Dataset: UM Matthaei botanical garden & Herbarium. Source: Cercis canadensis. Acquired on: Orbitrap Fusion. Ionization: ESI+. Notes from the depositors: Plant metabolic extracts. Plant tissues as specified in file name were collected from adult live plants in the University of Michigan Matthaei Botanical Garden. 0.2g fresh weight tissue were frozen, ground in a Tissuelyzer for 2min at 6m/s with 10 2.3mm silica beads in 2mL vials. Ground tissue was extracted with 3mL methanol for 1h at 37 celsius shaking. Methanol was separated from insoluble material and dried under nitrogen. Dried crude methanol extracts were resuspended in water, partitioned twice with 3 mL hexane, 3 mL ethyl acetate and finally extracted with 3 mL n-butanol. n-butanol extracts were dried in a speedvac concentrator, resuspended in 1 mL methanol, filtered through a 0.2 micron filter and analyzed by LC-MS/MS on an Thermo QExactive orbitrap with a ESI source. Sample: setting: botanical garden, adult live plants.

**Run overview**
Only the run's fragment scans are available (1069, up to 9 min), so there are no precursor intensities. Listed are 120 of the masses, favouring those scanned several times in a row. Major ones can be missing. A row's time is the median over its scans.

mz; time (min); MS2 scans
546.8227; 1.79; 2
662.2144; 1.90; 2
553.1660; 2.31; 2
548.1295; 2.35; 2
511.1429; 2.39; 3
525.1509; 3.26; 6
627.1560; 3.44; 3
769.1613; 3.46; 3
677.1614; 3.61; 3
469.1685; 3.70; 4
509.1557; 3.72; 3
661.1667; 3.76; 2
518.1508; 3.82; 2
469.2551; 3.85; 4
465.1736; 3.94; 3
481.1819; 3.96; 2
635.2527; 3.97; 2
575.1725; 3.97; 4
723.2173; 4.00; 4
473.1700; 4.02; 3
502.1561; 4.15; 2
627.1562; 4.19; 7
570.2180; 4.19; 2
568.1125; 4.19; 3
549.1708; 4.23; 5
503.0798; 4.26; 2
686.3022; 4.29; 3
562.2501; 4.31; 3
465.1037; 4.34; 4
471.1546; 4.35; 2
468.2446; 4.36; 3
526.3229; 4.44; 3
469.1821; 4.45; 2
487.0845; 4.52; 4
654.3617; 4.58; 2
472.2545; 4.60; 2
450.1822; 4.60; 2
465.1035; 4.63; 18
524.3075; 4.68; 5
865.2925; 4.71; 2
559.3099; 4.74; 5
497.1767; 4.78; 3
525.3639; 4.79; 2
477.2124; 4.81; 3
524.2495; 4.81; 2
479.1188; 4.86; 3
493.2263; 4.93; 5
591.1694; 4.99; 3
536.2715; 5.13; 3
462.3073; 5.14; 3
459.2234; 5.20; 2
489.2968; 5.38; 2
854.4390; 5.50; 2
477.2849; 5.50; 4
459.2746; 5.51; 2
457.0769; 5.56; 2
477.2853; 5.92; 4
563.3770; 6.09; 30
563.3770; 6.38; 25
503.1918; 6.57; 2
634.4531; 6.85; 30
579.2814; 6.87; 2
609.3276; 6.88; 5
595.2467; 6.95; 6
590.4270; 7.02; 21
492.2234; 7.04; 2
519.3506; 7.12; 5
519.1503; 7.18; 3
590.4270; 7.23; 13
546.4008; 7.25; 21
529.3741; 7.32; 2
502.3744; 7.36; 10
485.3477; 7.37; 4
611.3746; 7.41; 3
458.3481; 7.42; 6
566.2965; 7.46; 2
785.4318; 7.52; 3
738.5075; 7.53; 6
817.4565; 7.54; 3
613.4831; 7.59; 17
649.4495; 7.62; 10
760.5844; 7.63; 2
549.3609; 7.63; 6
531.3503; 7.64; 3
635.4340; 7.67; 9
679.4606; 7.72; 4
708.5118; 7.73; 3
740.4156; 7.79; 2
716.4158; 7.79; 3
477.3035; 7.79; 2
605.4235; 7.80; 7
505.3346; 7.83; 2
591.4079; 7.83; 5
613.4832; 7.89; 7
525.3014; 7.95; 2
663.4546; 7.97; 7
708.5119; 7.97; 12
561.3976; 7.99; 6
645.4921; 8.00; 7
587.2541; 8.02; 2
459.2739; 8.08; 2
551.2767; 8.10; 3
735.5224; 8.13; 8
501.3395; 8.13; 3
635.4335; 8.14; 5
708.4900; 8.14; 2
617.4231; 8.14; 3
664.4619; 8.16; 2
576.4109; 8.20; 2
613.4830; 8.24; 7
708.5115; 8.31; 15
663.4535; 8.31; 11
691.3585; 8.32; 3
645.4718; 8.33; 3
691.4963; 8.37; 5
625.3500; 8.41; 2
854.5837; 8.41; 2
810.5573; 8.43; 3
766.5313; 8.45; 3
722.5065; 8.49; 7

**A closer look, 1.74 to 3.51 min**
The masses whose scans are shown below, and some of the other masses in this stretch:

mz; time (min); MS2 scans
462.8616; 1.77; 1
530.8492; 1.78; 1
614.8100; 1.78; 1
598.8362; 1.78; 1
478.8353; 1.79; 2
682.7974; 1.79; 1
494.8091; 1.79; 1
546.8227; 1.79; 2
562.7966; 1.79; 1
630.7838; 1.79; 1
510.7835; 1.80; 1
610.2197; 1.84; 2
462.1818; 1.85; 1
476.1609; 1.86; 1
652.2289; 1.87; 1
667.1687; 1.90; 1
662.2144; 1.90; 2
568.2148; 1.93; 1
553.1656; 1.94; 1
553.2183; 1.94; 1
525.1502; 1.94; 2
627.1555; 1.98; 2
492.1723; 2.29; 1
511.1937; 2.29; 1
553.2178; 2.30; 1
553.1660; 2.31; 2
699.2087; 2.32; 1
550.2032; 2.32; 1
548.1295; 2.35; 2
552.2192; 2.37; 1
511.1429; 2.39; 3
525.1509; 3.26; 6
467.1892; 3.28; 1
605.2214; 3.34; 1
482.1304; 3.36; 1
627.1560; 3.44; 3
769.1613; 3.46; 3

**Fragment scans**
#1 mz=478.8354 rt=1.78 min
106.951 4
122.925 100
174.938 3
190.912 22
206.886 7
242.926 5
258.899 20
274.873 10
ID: Reads as inorganic or metal-containing ion. Estimated probability 0.80.

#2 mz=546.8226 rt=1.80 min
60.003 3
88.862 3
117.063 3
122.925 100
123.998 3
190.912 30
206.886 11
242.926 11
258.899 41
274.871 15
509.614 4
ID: Reads as inorganic or metal-containing ion. Estimated probability 0.80.

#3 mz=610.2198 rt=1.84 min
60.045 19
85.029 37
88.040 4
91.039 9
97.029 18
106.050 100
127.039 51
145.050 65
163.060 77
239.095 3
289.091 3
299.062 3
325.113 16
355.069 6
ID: By mass alone: 106.050 C3H8NO3+, 97.029 C5H5O2+, 91.039 C3H7O3+, 85.029 C4H5O2+, 60.045 C2H6NO+.

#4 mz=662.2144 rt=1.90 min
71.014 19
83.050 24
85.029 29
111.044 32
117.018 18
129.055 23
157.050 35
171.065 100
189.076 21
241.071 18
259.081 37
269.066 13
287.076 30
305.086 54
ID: Likely formula C24H36O20 ([M+NH4]+, ion C24H40NO20+). Estimated probability 0.93.
Peak assignments:
  305.086: C12H17O9+
  287.076: C12H15O8+
  269.066: C12H13O7+
  259.081: C11H15O7+
  241.071: C11H13O6+
  189.076: C8H13O5+
  171.065: C8H11O4+
  157.050: C7H9O4+
  129.055: C6H9O3+
  117.018: C4H5O4+
  111.044: C6H7O2+
  85.029: C4H5O2+
  83.050: C5H7O+
  71.014: C3H3O2+

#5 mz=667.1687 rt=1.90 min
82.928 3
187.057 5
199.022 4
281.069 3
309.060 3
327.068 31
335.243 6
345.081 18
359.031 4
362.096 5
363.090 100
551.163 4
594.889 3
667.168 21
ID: Appears at about the same time as scan 4, and together they fit one molecule, C24H36O20, as [M+NH4]+ there and [M+Na]+ here. Tentatively CC1OC(O)C(OC2OC(C(=O)O)C(OC3OC(C)C(O)C(O)C3OC3OC(C(=O)O)=CC(O)C3O)C(O)C2O)C(O)C1O or a related isomer (C24H36O20, [M+Na]+). Estimated probability 0.55.
Peak assignments:
  667.168: precursor
  363.090: C12H20NaO11+
  327.068: C12H16NaO9+
  199.022: C6H8NaO6+
  187.057: C6H12NaO5+

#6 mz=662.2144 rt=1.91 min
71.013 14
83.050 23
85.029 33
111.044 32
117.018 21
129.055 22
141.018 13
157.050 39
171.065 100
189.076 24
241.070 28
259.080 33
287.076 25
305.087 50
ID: Elutes with scan 5, and together they fit one molecule, C24H36O20, as [M+Na]+ there and [M+NH4]+ here. That would make the ion C24H40NO20+.
Peak assignments:
  305.087: C12H17O9+
  287.076: C12H15O8+
  259.080: C11H15O7+
  241.070: C11H13O6+
  189.076: C8H13O5+
  171.065: C8H11O4+
  157.050: C7H9O4+
  141.018: C6H5O4+
  129.055: C6H9O3+
  117.018: C4H5O4+
  111.044: C6H7O2+
  85.029: C4H5O2+
  83.050: C5H7O+
  71.013: C3H3O2+

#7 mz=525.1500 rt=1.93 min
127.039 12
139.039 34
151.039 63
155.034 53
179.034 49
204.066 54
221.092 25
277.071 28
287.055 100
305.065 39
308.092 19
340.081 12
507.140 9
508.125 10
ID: Likely formula C26H24N2O10 ([M+H]+, ion C26H25N2O10+). Estimated probability 0.94.
Peak assignments:
  508.125: C26H22NO10+ (NH3 lost)
  507.140: C26H23N2O9+ (H2O lost)
  340.081: C18H14NO6+ (C8H11NO4 lost)
  308.092: C18H14NO4+
  305.065: C15H13O7+
  287.055: C15H11O6+
  277.071: C14H13O6+
  221.092: C11H13N2O3+
  204.066: C11H10NO3+
  179.034: C9H7O4+
  155.034: C7H7O4+
  151.039: C8H7O3+
  139.039: C7H7O3+
  127.039: C6H7O3+

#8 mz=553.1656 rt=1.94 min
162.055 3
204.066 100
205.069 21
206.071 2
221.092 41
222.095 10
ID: Best ion formula, uncertain: C27H30NaO11+. This ion alone may not settle the call. Much of the strong signal is not assigned to this ion.

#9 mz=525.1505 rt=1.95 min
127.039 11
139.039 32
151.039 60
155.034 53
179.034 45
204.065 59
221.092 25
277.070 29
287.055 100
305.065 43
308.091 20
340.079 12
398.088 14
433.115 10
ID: Likely formula C26H24N2O10 ([M+H]+, ion C26H25N2O10+). Estimated probability 0.94.
Peak assignments:
  433.115: C21H21O10+ (C5H4N2 lost)
  398.088: C20H16NO8+ (C6H9NO2 lost)
  340.079: C15H16O9+•
  308.091: C18H14NO4+
  305.065: C15H13O7+
  287.055: C15H11O6+
  277.070: C14H13O6+
  221.092: C11H13N2O3+
  204.065: C11H10NO3+
  179.034: C9H7O4+
  155.034: C7H7O4+
  151.039: C8H7O3+
  139.039: C7H7O3+
  127.039: C6H7O3+

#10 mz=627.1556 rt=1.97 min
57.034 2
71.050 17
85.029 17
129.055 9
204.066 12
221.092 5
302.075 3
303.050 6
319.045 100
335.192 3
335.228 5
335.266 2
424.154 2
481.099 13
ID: Likely formula C27H30O17 ([M+H]+, ion C27H31O17+). Estimated probability 0.93.
Peak assignments:
  481.099: C21H21O13+ (C6H10O4 lost)
  319.045: C15H11O8+
  303.050: C15H11O7+
  129.055: C6H9O3+
  85.029: C4H5O2+
  71.050: C4H7O+

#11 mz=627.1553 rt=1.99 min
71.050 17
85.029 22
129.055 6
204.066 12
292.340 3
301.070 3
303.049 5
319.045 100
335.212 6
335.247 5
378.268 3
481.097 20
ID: Likely formula C27H30O17 ([M+H]+, ion C27H31O17+). Estimated probability 0.93.
Peak assignments:
  481.097: C21H21O13+ (C6H10O4 lost)
  319.045: C15H11O8+
  129.055: C6H9O3+
  85.029: C4H5O2+
  71.050: C4H7O+

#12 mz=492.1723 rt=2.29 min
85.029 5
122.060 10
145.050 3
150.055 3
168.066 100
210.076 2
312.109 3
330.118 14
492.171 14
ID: Level 3: related to the [M+H]+ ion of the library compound, NC(=O)C(OC1OC(COC2OC(CO)C(O)C(O)C2O)C(O)C(O)C1O)c1ccccc1, with +O (+15.9949 Da). That gives C20H29NO13 ([M+H]+). The formula is firmer than the structure.
Peak assignments:
  492.171: precursor
  330.118: C14H20NO8+ (C6H10O5 lost)
  168.066: C8H10NO3+
  150.055: C8H8NO2+
  145.050: C6H9O4+
  122.060: C7H8NO+
  85.029: C4H5O2+

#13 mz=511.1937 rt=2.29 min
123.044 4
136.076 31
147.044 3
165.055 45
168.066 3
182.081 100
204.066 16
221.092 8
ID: Candidate ion formulas, none certain: C23H31N2O11+, score 0.15.

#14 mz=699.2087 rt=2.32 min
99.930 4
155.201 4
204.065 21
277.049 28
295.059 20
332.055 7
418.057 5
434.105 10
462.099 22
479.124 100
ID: Best ion formula, uncertain: C29H35ClF3N8O5S+. Estimated probability 0.65.

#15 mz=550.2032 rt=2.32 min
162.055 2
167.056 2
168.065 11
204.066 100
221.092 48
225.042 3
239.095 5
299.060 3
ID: Candidate ion formulas, none certain: C25H32N3O11+, score 0.18.

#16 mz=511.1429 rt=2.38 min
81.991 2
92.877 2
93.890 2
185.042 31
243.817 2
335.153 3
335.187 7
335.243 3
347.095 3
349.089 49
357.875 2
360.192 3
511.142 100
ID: Likely formula C21H28O13 ([M+Na]+, ion C21H28NaO13+). Estimated probability 0.94.
Peak assignments:
  511.142: precursor
  349.089: C15H18NaO8+ (C6H10O5 lost)
  347.095: C12H20NaO10+ (C9H8O3 lost)
  185.042: C6H10NaO5+

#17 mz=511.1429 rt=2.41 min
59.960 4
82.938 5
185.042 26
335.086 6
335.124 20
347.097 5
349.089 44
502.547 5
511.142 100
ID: Likely formula C21H28O13 ([M+Na]+, ion C21H28NaO13+). Estimated probability 0.92.
Peak assignments:
  511.142: precursor
  349.089: C15H18NaO8+ (C6H10O5 lost)
  185.042: C6H10NaO5+

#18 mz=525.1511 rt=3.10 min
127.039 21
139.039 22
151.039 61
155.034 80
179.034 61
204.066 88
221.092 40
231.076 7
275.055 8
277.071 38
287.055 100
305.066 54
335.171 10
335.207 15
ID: Likely formula C26H24N2O10 ([M+H]+, ion C26H25N2O10+). Estimated probability 0.91.
Peak assignments:
  305.066: C15H13O7+
  287.055: C15H11O6+
  277.071: C14H13O6+
  275.055: C14H11O6+
  221.092: C11H13N2O3+
  204.066: C11H10NO3+
  179.034: C9H7O4+
  155.034: C7H7O4+
  151.039: C8H7O3+
  139.039: C7H7O3+
  127.039: C6H7O3+

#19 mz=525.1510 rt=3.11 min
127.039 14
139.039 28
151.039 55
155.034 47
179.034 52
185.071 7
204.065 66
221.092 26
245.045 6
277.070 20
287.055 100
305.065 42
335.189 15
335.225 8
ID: Likely formula C26H24N2O10 ([M+H]+, ion C26H25N2O10+). Estimated probability 0.91.
Peak assignments:
  305.065: C15H13O7+
  287.055: C15H11O6+
  277.070: C14H13O6+
  245.045: C13H9O5+
  221.092: C11H13N2O3+
  204.065: C11H10NO3+
  185.071: C11H9N2O+
  179.034: C9H7O4+
  155.034: C7H7O4+
  151.039: C8H7O3+
  139.039: C7H7O3+
  127.039: C6H7O3+

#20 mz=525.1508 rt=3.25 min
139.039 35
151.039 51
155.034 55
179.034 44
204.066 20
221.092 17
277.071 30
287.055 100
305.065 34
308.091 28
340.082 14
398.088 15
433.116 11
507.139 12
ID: Likely formula C26H24N2O10 ([M+H]+, ion C26H25N2O10+). Estimated probability 0.93.
Peak assignments:
  507.139: C26H23N2O9+ (H2O lost)
  433.116: C24H19NO7+•
  398.088: C20H16NO8+ (C6H9NO2 lost)
  340.082: C18H14NO6+ (C8H11NO4 lost)
  308.091: C18H14NO4+
  305.065: C15H13O7+
  287.055: C15H11O6+
  277.071: C14H13O6+
  221.092: C11H13N2O3+
  204.066: C11H10NO3+
  179.034: C9H7O4+
  155.034: C7H7O4+
  151.039: C8H7O3+
  139.039: C7H7O3+

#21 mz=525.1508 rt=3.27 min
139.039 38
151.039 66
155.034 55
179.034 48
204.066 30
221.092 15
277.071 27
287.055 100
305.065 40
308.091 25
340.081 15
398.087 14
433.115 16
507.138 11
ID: Likely formula C26H24N2O10 ([M+H]+, ion C26H25N2O10+). Estimated probability 0.94.
Peak assignments:
  433.115: C21H21O10+ (C5H4N2 lost)
  398.087: C20H16NO8+ (C6H9NO2 lost)
  340.081: C18H14NO6+ (C8H11NO4 lost)
  308.091: C18H14NO4+
  305.065: C15H13O7+
  287.055: C15H11O6+
  277.071: C14H13O6+
  221.092: C11H13N2O3+
  204.066: C11H10NO3+
  179.034: C9H7O4+
  155.034: C7H7O4+
  151.039: C8H7O3+
  139.039: C7H7O3+

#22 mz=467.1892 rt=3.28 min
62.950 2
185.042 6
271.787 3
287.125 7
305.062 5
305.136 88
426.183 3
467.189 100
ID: Likely formula C21H32O10 ([M+Na]+, ion C21H32NaO10+). Estimated probability 0.96.
Peak assignments:
  467.189: precursor
  305.136: C15H22NaO5+ (C6H10O5 lost)
  305.062: C13H14NaO7+ (C8H18O3 lost)
  287.125: C15H20NaO4+ (C6H12O6 lost)
  185.042: C6H10NaO5+

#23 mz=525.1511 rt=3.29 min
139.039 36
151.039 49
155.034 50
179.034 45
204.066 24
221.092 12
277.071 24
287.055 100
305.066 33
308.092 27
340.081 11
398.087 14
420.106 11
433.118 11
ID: Likely formula C26H24N2O10 ([M+H]+, ion C26H25N2O10+). Estimated probability 0.94.
Peak assignments:
  433.118: C24H19NO7+•
  420.106: C20H20O10+•
  398.087: C20H16NO8+ (C6H9NO2 lost)
  340.081: C18H14NO6+ (C8H11NO4 lost)
  308.092: C18H14NO4+
  305.066: C15H13O7+
  287.055: C15H11O6+
  277.071: C14H13O6+
  221.092: C11H13N2O3+
  204.066: C11H10NO3+
  179.034: C9H7O4+
  155.034: C7H7O4+
  151.039: C8H7O3+
  139.039: C7H7O3+

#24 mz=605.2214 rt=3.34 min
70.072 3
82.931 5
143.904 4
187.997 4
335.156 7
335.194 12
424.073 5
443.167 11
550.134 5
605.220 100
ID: Best ion formula, uncertain: C28H38NaO13+. A better scan would help confirm this.

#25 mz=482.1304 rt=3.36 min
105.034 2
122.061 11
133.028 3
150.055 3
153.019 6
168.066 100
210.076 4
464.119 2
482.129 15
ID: Composition C21H24NO12+; not identified further. Estimated probability 0.95.
Peak assignments:
  482.129: precursor
  210.076: C10H12NO4+
  168.066: C8H10NO3+
  153.019: C7H5O4+
  122.061: C7H8NO+

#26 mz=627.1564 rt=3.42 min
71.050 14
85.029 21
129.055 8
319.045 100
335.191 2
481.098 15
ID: Likely formula C27H30O17 ([M+H]+, ion C27H31O17+). Estimated probability 0.92.
Peak assignments:
  481.098: C21H21O13+ (C6H10O4 lost)
  319.045: C15H11O8+
  129.055: C6H9O3+
  85.029: C4H5O2+
  71.050: C4H7O+

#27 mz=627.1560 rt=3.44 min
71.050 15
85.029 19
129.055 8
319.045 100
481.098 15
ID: Likely formula C27H30O17 ([M+H]+, ion C27H31O17+). Estimated probability 0.93.
Peak assignments:
  481.098: C21H21O13+ (C6H10O4 lost)
  319.045: C15H11O8+
  129.055: C6H9O3+
  85.029: C4H5O2+
  71.050: C4H7O+

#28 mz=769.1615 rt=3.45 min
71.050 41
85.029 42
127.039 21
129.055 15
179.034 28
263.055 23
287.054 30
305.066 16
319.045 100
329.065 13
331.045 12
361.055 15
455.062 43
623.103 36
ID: Likely formula C36H32O19 ([M+H]+, ion C36H33O19+). Estimated probability 0.99.
Peak assignments:
  623.103: C30H23O15+ (C6H10O4 lost)
  455.062: C22H15O11+
  361.055: C17H13O9+
  331.045: C16H11O8+
  329.065: C17H13O7+
  319.045: C15H11O8+
  305.066: C15H13O7+
  287.054: C15H11O6+
  263.055: C13H11O6+
  179.034: C9H7O4+
  129.055: C6H9O3+
  127.039: C6H7O3+
  85.029: C4H5O2+
  71.050: C4H7O+

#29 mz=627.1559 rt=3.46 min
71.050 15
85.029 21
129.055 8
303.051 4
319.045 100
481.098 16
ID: Likely formula C27H30O17 ([M+H]+, ion C27H31O17+). Estimated probability 0.94.
Peak assignments:
  481.098: C21H21O13+ (C6H10O4 lost)
  319.045: C15H11O8+
  303.051: C15H11O7+
  129.055: C6H9O3+
  85.029: C4H5O2+
  71.050: C4H7O+

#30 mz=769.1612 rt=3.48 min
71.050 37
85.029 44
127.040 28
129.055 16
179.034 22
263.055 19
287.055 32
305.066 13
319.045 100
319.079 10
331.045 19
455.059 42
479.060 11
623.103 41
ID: Likely formula C36H32O19 ([M+H]+, ion C36H33O19+). Estimated probability 0.99.
Peak assignments:
  623.103: C30H23O15+ (C6H10O4 lost)
  479.060: C24H15O11+
  331.045: C16H11O8+
  319.045: C15H11O8+
  305.066: C15H13O7+
  287.055: C15H11O6+
  263.055: C13H11O6+
  179.034: C9H7O4+
  129.055: C6H9O3+
  127.040: C6H7O3+
  85.029: C4H5O2+
  71.050: C4H7O+

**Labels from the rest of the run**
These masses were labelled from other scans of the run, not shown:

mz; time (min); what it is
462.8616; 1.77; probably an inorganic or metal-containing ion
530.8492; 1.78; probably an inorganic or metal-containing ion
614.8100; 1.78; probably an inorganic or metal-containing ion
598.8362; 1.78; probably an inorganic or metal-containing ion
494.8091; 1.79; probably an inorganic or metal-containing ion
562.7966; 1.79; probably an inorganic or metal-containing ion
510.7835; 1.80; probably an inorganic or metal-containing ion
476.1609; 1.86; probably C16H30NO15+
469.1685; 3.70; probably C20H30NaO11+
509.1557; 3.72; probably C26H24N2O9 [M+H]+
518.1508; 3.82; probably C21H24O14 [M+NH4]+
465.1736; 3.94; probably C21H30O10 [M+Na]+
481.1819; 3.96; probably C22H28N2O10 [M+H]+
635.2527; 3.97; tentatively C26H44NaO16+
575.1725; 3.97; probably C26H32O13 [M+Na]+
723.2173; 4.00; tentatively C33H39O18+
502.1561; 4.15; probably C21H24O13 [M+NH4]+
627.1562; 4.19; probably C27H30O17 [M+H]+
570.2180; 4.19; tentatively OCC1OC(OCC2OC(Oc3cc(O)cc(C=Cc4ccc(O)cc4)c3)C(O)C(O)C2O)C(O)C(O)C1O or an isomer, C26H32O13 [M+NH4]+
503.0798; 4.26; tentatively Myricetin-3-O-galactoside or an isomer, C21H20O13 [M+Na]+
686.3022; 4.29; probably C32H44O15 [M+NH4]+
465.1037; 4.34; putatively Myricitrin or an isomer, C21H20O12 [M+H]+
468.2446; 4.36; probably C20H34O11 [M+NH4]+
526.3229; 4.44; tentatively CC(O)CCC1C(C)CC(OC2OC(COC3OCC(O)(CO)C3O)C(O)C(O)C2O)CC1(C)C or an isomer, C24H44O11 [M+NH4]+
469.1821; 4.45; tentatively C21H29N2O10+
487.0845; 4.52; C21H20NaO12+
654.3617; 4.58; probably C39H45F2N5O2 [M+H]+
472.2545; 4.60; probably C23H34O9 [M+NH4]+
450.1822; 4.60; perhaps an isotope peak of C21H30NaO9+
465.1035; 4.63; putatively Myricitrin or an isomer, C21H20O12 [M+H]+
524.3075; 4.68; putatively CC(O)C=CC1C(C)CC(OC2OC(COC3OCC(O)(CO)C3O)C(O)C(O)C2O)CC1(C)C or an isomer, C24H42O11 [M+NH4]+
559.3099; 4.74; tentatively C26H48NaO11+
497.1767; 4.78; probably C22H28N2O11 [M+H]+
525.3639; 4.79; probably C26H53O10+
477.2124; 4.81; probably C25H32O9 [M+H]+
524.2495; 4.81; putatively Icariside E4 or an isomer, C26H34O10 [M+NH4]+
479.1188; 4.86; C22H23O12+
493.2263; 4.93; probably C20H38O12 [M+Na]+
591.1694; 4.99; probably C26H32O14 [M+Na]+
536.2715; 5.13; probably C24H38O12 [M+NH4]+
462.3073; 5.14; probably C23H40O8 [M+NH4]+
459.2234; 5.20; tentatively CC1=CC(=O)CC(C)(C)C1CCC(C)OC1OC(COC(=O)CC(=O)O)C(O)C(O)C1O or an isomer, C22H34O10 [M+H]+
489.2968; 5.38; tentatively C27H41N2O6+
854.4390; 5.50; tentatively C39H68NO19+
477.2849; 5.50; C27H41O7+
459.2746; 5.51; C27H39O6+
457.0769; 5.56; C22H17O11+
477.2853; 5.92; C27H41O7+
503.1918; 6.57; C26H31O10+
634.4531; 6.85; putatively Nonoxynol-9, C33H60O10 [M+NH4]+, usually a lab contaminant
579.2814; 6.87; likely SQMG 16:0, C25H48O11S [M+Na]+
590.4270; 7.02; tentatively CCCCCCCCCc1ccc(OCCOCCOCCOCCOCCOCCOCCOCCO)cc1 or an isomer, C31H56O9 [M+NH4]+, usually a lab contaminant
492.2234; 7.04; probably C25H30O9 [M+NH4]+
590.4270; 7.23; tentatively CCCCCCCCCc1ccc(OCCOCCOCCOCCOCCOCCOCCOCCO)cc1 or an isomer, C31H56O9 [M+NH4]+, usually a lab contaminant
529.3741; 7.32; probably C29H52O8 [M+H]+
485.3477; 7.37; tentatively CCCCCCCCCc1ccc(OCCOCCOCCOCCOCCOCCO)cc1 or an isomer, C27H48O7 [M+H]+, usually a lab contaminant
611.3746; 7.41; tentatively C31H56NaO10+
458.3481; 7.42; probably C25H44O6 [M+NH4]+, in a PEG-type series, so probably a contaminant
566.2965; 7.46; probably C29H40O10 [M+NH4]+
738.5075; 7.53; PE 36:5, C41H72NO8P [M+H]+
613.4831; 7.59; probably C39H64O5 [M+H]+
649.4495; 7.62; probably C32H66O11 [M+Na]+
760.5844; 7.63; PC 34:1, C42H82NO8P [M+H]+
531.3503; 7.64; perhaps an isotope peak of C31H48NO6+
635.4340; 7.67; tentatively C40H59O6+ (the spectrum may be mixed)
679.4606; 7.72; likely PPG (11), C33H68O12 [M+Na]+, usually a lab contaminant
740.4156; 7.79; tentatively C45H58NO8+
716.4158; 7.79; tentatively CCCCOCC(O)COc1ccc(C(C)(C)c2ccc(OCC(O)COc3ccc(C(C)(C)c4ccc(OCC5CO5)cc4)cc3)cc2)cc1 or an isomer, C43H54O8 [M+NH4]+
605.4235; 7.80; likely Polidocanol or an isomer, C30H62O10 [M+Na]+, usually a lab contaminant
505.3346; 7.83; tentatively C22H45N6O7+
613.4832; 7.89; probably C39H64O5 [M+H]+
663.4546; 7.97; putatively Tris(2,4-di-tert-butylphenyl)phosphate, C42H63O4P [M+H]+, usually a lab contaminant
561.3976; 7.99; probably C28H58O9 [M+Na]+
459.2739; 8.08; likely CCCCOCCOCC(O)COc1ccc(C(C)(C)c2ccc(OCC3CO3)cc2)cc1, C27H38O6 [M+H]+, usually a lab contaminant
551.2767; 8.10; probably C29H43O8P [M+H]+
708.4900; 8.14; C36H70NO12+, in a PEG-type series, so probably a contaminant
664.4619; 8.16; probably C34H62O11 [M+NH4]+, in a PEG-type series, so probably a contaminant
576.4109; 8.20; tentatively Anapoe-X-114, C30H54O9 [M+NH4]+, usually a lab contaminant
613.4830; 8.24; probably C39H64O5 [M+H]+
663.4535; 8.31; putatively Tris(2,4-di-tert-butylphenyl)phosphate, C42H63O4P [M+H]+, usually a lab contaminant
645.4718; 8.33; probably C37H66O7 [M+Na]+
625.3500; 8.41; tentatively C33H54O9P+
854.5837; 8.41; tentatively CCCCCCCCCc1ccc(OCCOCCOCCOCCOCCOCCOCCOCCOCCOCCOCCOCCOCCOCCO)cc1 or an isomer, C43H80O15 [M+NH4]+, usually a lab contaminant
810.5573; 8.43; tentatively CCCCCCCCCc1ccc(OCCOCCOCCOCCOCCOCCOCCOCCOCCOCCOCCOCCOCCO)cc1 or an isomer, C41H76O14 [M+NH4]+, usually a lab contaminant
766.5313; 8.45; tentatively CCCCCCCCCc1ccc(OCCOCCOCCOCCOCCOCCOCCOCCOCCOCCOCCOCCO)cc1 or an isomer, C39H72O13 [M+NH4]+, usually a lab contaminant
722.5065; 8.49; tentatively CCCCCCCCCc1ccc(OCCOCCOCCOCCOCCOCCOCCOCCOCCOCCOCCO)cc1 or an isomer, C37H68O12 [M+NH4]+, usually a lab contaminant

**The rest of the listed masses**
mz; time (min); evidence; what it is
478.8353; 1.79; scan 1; probably an inorganic or metal-containing ion
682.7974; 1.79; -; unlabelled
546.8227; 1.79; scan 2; probably an inorganic or metal-containing ion
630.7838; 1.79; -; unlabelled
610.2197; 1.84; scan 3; unlabelled
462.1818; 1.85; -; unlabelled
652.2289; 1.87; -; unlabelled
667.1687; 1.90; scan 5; tentatively CC1OC(O)C(OC2OC(C(=O)O)C(OC3OC(C)C(O)C(O)C3OC3OC(C(=O)O)=CC(O)C3O)C(O)C2O)C(O)C1O or an isomer, C24H36O20 [M+Na]+
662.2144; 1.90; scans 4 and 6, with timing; probably [M+NH4]+ of the molecule that gives 667.1687 (C24H36O20)
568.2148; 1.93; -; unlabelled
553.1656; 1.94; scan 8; tentatively C27H30NaO11+ (the spectrum may be mixed)
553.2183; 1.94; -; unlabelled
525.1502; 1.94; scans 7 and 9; probably C26H24N2O10 [M+H]+
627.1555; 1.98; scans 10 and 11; probably C27H30O17 [M+H]+
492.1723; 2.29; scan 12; probably C20H29NO13 [M+H]+
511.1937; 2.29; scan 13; unlabelled
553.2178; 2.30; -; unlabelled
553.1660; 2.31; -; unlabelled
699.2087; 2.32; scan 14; tentatively C29H35ClF3N8O5S+
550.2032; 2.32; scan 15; unlabelled
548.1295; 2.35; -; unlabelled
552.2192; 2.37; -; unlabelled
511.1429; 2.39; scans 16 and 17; probably C21H28O13 [M+Na]+
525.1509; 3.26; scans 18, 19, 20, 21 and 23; probably C26H24N2O10 [M+H]+
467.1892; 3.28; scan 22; probably C21H32O10 [M+Na]+
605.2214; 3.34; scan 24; tentatively C28H38NaO13+
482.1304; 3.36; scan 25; C21H24NO12+
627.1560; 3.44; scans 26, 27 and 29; probably C27H30O17 [M+H]+
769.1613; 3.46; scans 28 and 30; probably C36H32O19 [M+H]+
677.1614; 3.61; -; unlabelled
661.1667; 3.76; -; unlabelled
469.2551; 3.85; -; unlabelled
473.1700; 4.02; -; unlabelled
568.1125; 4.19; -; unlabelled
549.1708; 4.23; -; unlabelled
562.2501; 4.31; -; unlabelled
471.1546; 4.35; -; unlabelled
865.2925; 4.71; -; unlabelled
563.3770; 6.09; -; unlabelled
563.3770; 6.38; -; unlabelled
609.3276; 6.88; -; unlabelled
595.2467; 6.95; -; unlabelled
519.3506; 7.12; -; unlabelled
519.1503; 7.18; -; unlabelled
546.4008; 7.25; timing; probably [M+NH4]+ of the molecule that gives 529.3741 (C29H52O8)
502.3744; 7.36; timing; probably [M+NH4]+ of the molecule that gives 485.3477 (tentatively CCCCCCCCCc1ccc(OCCOCCOCCOCCOCCOCCO)cc1 or an isomer), usually a lab contaminant
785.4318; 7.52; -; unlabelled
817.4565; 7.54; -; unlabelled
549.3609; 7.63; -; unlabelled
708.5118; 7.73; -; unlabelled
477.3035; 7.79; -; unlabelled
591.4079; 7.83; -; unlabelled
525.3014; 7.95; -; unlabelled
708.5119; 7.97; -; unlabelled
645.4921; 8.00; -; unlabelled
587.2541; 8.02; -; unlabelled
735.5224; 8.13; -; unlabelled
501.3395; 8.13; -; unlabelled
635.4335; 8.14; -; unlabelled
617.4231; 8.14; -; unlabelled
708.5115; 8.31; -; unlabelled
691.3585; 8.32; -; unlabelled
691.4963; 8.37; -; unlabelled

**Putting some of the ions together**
- At 1.90 min, 2 masses probably come from one molecule, tentatively CC1OC(O)C(OC2OC(C(=O)O)C(OC3OC(C)C(O)C(O)C3OC3OC(C(=O)O)=CC(O)C3O)C(O)C2O)C(O)C1O or an isomer (C24H36O20): 667.1687 [M+Na]+ and 662.2144 [M+NH4]+.
- At 7.32 min, 2 masses probably come from one molecule, C29H52O8: 529.3741 [M+H]+ and 546.4008 [M+NH4]+.
- At 7.37 min, 2 masses probably come from one molecule, tentatively CCCCCCCCCc1ccc(OCCOCCOCCOCCOCCOCCO)cc1 or an isomer (C27H48O7), usually a lab contaminant: 485.3477 [M+H]+ and 502.3744 [M+NH4]+.